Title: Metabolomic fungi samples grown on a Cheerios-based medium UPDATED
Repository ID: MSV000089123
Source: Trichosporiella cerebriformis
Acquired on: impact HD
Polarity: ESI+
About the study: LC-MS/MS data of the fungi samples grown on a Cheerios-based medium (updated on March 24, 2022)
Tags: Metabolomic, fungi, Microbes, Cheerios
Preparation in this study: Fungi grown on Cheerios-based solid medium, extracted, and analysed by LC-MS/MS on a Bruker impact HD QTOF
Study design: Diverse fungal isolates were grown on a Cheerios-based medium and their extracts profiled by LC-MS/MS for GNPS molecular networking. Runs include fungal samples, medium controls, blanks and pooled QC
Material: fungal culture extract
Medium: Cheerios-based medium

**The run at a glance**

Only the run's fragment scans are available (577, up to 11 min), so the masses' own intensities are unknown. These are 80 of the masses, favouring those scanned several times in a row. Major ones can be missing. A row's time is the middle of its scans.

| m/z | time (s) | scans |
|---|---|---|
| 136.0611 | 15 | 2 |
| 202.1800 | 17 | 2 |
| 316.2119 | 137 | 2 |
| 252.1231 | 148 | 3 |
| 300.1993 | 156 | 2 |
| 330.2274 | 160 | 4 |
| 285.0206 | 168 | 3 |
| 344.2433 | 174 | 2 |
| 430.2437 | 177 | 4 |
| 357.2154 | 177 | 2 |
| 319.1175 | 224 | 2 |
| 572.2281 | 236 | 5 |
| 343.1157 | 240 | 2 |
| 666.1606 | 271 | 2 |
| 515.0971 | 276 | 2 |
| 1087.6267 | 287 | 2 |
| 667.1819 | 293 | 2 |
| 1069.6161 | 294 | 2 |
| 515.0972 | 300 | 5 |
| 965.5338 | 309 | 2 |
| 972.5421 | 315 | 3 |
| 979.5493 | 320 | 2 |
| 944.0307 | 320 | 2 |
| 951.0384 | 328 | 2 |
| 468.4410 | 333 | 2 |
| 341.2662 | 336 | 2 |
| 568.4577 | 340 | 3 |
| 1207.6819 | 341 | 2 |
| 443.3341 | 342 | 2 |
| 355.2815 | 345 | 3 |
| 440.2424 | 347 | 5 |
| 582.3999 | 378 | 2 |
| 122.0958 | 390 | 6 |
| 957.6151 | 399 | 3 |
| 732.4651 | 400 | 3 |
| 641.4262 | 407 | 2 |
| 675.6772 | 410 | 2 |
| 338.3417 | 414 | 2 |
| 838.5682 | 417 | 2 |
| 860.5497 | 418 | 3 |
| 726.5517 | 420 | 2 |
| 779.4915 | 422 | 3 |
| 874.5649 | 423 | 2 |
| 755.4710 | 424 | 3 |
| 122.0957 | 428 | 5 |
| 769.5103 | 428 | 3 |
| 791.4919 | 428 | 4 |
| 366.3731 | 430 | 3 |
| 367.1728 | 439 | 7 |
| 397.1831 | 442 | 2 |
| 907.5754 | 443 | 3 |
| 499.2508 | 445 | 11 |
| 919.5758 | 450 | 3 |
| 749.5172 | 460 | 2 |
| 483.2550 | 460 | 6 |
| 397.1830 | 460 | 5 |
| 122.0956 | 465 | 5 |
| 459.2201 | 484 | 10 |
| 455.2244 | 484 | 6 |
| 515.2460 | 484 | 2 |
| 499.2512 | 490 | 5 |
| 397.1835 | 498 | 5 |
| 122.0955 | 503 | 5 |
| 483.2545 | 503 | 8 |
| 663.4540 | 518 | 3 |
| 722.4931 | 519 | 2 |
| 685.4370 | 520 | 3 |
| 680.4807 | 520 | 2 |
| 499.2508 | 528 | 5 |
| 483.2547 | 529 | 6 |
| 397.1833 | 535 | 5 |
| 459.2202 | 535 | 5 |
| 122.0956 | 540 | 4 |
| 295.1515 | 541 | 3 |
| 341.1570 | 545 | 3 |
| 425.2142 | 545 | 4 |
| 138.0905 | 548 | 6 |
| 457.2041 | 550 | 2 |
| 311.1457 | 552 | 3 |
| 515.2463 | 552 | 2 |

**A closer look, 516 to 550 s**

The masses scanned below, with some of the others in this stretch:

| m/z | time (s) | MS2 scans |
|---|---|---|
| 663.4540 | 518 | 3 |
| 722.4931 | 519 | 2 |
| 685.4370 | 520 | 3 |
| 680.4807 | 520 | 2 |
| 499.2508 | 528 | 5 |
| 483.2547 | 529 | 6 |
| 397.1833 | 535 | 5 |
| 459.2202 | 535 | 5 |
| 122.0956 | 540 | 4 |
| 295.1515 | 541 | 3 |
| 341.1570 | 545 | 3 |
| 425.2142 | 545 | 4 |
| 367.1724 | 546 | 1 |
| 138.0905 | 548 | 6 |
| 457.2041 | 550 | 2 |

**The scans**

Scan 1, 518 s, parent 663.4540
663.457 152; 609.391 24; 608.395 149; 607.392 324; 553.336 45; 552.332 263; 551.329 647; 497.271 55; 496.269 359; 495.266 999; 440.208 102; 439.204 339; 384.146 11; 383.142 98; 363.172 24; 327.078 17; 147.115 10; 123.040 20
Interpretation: [M+H]+, C42H63O4P, c1cc(OP(=O)(Oc2ccc(C(C)(C)C)cc2C(C)(C)C)Oc2ccc(C(C)(C)C)cc2C(C)(C)C)c(C(C)(C)C)cc1C(C)(C)C, Tris(2,4-di-tert-butylphenyl)phosphate [level 2].
Assigned peaks:
- 663.457 C42H64O4P+ precursor
- 495.266 C30H40O4P+
- 327.078 C18H16O4P+

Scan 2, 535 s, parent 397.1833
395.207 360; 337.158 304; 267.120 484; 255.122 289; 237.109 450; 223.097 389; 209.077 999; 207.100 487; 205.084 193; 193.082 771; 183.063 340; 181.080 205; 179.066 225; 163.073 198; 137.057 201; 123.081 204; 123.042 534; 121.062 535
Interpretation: Likely formula C18H30O8 ([M+Na]+, ion C18H30NaO8+). A better scan would help confirm this.
Assigned peaks:
- 267.120 C12H20NaO5+
- 255.122 C13H19O5+
- 237.109 C11H18NaO4+
- 223.097 C12H15O4+
- 209.077 C9H14NaO4+
- 183.063 C7H12NaO4+
- 179.066 C8H12NaO3+
- 163.073 C8H12NaO2+
- 121.062 C6H10NaO+

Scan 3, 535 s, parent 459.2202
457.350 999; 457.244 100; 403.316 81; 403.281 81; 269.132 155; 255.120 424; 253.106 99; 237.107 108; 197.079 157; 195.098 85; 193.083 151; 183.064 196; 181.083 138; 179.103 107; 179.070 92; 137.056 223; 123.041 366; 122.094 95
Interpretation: Reads as magnesium adduct ion (MgC16H38N3O8Cl+).

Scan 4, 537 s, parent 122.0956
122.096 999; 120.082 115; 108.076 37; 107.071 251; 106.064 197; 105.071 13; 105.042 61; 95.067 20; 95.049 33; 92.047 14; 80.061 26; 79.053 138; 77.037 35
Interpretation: Neutral losses: C2H7N to 77.037. By mass alone: 79.053 C6H7+.

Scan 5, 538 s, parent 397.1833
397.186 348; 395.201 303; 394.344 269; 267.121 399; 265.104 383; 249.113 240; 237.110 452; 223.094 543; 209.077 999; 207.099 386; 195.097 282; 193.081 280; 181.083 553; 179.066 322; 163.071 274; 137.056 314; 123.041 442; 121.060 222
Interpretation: Likely formula C18H30O8 ([M+Na]+, ion C18H30NaO8+). A better scan would help confirm this.
Assigned peaks:
- 397.186 C18H30NaO8+ precursor
- 267.121 C14H19O5+
- 265.104 C12H18NaO5+
- 237.110 C11H18NaO4+
- 223.094 C10H16NaO4+
- 209.077 C9H14NaO4+
- 207.099 C10H16NaO3+
- 181.083 C8H14NaO3+

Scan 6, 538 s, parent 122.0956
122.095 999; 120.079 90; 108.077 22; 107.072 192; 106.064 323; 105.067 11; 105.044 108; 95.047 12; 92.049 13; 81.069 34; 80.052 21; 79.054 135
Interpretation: Likely formula C8H11N ([M+H]+, ion C8H12N+).
Assigned peaks:
- 122.095 C8H12N+ precursor
- 107.072 C7H9N+•
- 106.064 C7H8N+
- 92.049 C6H6N+
- 81.069 C6H9+
- 79.054 C6H7+
Structure candidates for C8H11N [M+H]+, most likely first:
- 2,4,6-Trimethylpyridine, Cc1cc(C)nc(C)c1, p=0.21
- 3,5-Xylidine, Cc1cc(C)cc(N)c1, p=0.04
- 2,3-Xylidine, Cc1cccc(N)c1C, p=0.03
- 2,4-Dimethylaniline, Cc1ccc(N)c(C)c1, p=0.03
- not listed, p=0.69

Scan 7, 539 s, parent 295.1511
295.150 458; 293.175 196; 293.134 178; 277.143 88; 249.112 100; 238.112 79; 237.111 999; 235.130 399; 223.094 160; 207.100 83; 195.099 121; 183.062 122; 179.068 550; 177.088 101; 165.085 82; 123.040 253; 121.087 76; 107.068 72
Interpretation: Best ion formula, uncertain: C14H24NaO5+.

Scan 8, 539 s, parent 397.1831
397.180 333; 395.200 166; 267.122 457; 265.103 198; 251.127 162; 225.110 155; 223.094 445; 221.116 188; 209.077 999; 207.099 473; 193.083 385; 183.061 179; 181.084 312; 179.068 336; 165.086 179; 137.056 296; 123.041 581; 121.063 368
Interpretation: Likely formula C18H30O8 ([M+Na]+, ion C18H30NaO8+). A better scan would help confirm this.
Assigned peaks:
- 397.180 C18H30NaO8+ precursor
- 267.122 C14H19O5+
- 265.103 C12H18NaO5+
- 251.127 C14H19O4+
- 225.110 C10H18NaO4+
- 223.094 C10H16NaO4+
- 221.116 C13H17O3+
- 207.099 C10H16NaO3+
- 193.083 C9H14NaO3+
- 179.068 C8H12NaO3+
- 121.063 C6H10NaO+

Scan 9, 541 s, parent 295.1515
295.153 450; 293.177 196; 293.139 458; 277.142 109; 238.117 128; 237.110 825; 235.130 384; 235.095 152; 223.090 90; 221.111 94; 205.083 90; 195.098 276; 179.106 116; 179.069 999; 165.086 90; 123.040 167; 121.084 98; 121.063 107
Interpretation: Best ion formula, uncertain: C14H24NaO5+. A better scan would help confirm this.

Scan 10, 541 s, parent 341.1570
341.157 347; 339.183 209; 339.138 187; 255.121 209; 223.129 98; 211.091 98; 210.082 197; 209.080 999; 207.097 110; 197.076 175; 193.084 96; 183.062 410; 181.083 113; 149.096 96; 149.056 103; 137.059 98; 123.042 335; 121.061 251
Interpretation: Best ion formula, uncertain: C15H26NaO7+. This spectrum alone may not be enough to confirm it.

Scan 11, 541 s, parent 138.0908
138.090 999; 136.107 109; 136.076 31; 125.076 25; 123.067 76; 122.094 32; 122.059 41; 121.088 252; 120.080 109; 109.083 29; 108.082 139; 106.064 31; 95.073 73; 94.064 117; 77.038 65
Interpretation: Likely formula C8H11NO ([M+H]+, ion C8H12NO+).
Assigned peaks:
- 138.090 C8H12NO+ precursor
- 122.059 C7H8NO+
- 121.088 C8H11N+•
- 120.080 C8H10N+
- 106.064 C7H8N+
- 94.064 C6H8N+
- 77.038 C6H5+

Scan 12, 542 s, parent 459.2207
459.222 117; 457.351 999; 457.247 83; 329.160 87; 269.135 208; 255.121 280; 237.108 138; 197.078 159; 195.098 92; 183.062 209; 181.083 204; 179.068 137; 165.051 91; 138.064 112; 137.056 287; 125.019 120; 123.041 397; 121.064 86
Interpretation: Reads as magnesium adduct ion (MgC16H38N3O8Cl+).

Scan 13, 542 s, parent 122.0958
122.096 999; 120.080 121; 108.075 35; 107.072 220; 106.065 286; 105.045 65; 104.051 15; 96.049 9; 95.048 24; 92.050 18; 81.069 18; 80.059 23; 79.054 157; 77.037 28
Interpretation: By mass alone: 106.065 C7H8N+, 92.050 C6H6N+, 79.054 C6H7+. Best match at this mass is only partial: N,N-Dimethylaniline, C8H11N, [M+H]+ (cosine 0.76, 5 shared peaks).

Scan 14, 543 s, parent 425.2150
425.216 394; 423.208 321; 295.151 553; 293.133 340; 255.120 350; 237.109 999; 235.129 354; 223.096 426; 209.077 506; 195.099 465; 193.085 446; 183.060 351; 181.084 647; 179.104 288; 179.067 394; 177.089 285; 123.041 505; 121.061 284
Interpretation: Likely formula C20H34O8 ([M+Na]+, ion C20H34NaO8+).
Assigned peaks:
- 425.216 C20H34NaO8+ precursor
- 295.151 C14H24NaO5+
- 255.120 C11H20NaO5+
- 237.109 C11H18NaO4+
- 235.129 C12H20NaO3+
- 223.096 C12H15O4+
- 209.077 C9H14NaO4+
- 195.099 C9H16NaO3+
- 193.085 C11H13O3+
- 181.084 C8H14NaO3+
- 179.104 C9H16NaO2+
- 179.067 C8H12NaO3+
- 177.089 C9H14NaO2+
- 121.061 C6H10NaO+

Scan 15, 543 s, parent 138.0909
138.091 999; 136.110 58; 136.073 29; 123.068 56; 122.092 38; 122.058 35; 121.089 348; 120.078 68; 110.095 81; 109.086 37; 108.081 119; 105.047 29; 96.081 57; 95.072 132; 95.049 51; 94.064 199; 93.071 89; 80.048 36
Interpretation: Likely formula C8H11NO ([M+H]+, ion C8H12NO+). A better scan would help confirm this.
Assigned peaks:
- 138.091 C8H12NO+ precursor
- 121.089 C8H11N+•
- 108.081 C7H10N+
- 96.081 C6H10N+
- 95.049 C6H7O+

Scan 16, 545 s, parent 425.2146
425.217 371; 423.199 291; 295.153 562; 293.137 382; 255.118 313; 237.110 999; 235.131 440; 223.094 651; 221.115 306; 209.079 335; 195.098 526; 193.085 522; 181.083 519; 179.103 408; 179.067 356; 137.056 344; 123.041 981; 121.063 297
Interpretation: Likely formula C20H34O8 ([M+Na]+, ion C20H34NaO8+).
Assigned peaks:
- 425.217 C20H34NaO8+ precursor
- 295.153 C16H23O5+
- 235.131 C12H20NaO3+
- 223.094 C10H16NaO4+
- 221.115 C11H18NaO3+
- 209.079 C9H14NaO4+
- 195.098 C9H16NaO3+
- 193.085 C11H13O3+
- 181.083 C8H14NaO3+
- 179.103 C9H16NaO2+
- 179.067 C8H12NaO3+
- 121.063 C6H10NaO+

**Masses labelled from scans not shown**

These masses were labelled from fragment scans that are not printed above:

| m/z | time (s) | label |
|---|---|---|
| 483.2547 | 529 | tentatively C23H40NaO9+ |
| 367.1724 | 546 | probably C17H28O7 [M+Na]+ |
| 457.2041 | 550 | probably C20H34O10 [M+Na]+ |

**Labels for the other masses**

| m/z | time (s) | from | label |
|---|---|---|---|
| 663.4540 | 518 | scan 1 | putatively Tris(2,4-di-tert-butylphenyl)phosphate, C42H63O4P [M+H]+, usually a lab contaminant |
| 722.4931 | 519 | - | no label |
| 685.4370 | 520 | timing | probably [M+Na]+ of the molecule that gives 663.4540 (putatively Tris(2,4-di-tert-butylphenyl)phosphate), usually a lab contaminant |
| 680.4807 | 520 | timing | probably [M+NH4]+ of the molecule that gives 663.4540 (putatively Tris(2,4-di-tert-butylphenyl)phosphate), usually a lab contaminant |
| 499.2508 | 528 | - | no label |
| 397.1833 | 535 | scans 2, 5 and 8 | probably C18H30O8 [M+Na]+ |
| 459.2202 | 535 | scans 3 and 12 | probably a magnesium adduct ion |
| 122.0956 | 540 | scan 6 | probably C8H11N [M+H]+ |
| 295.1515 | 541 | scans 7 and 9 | tentatively C14H24NaO5+ |
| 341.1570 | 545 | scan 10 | tentatively C15H26NaO7+ |
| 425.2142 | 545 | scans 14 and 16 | probably C20H34O8 [M+Na]+ |
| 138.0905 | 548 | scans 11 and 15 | probably C8H11NO [M+H]+ |

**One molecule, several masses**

- At 518 s, 3 masses probably come from one molecule, putatively Tris(2,4-di-tert-butylphenyl)phosphate (C42H63O4P), usually a lab contaminant: 663.4540 [M+H]+, 685.4370 [M+Na]+ and 680.4807 [M+NH4]+.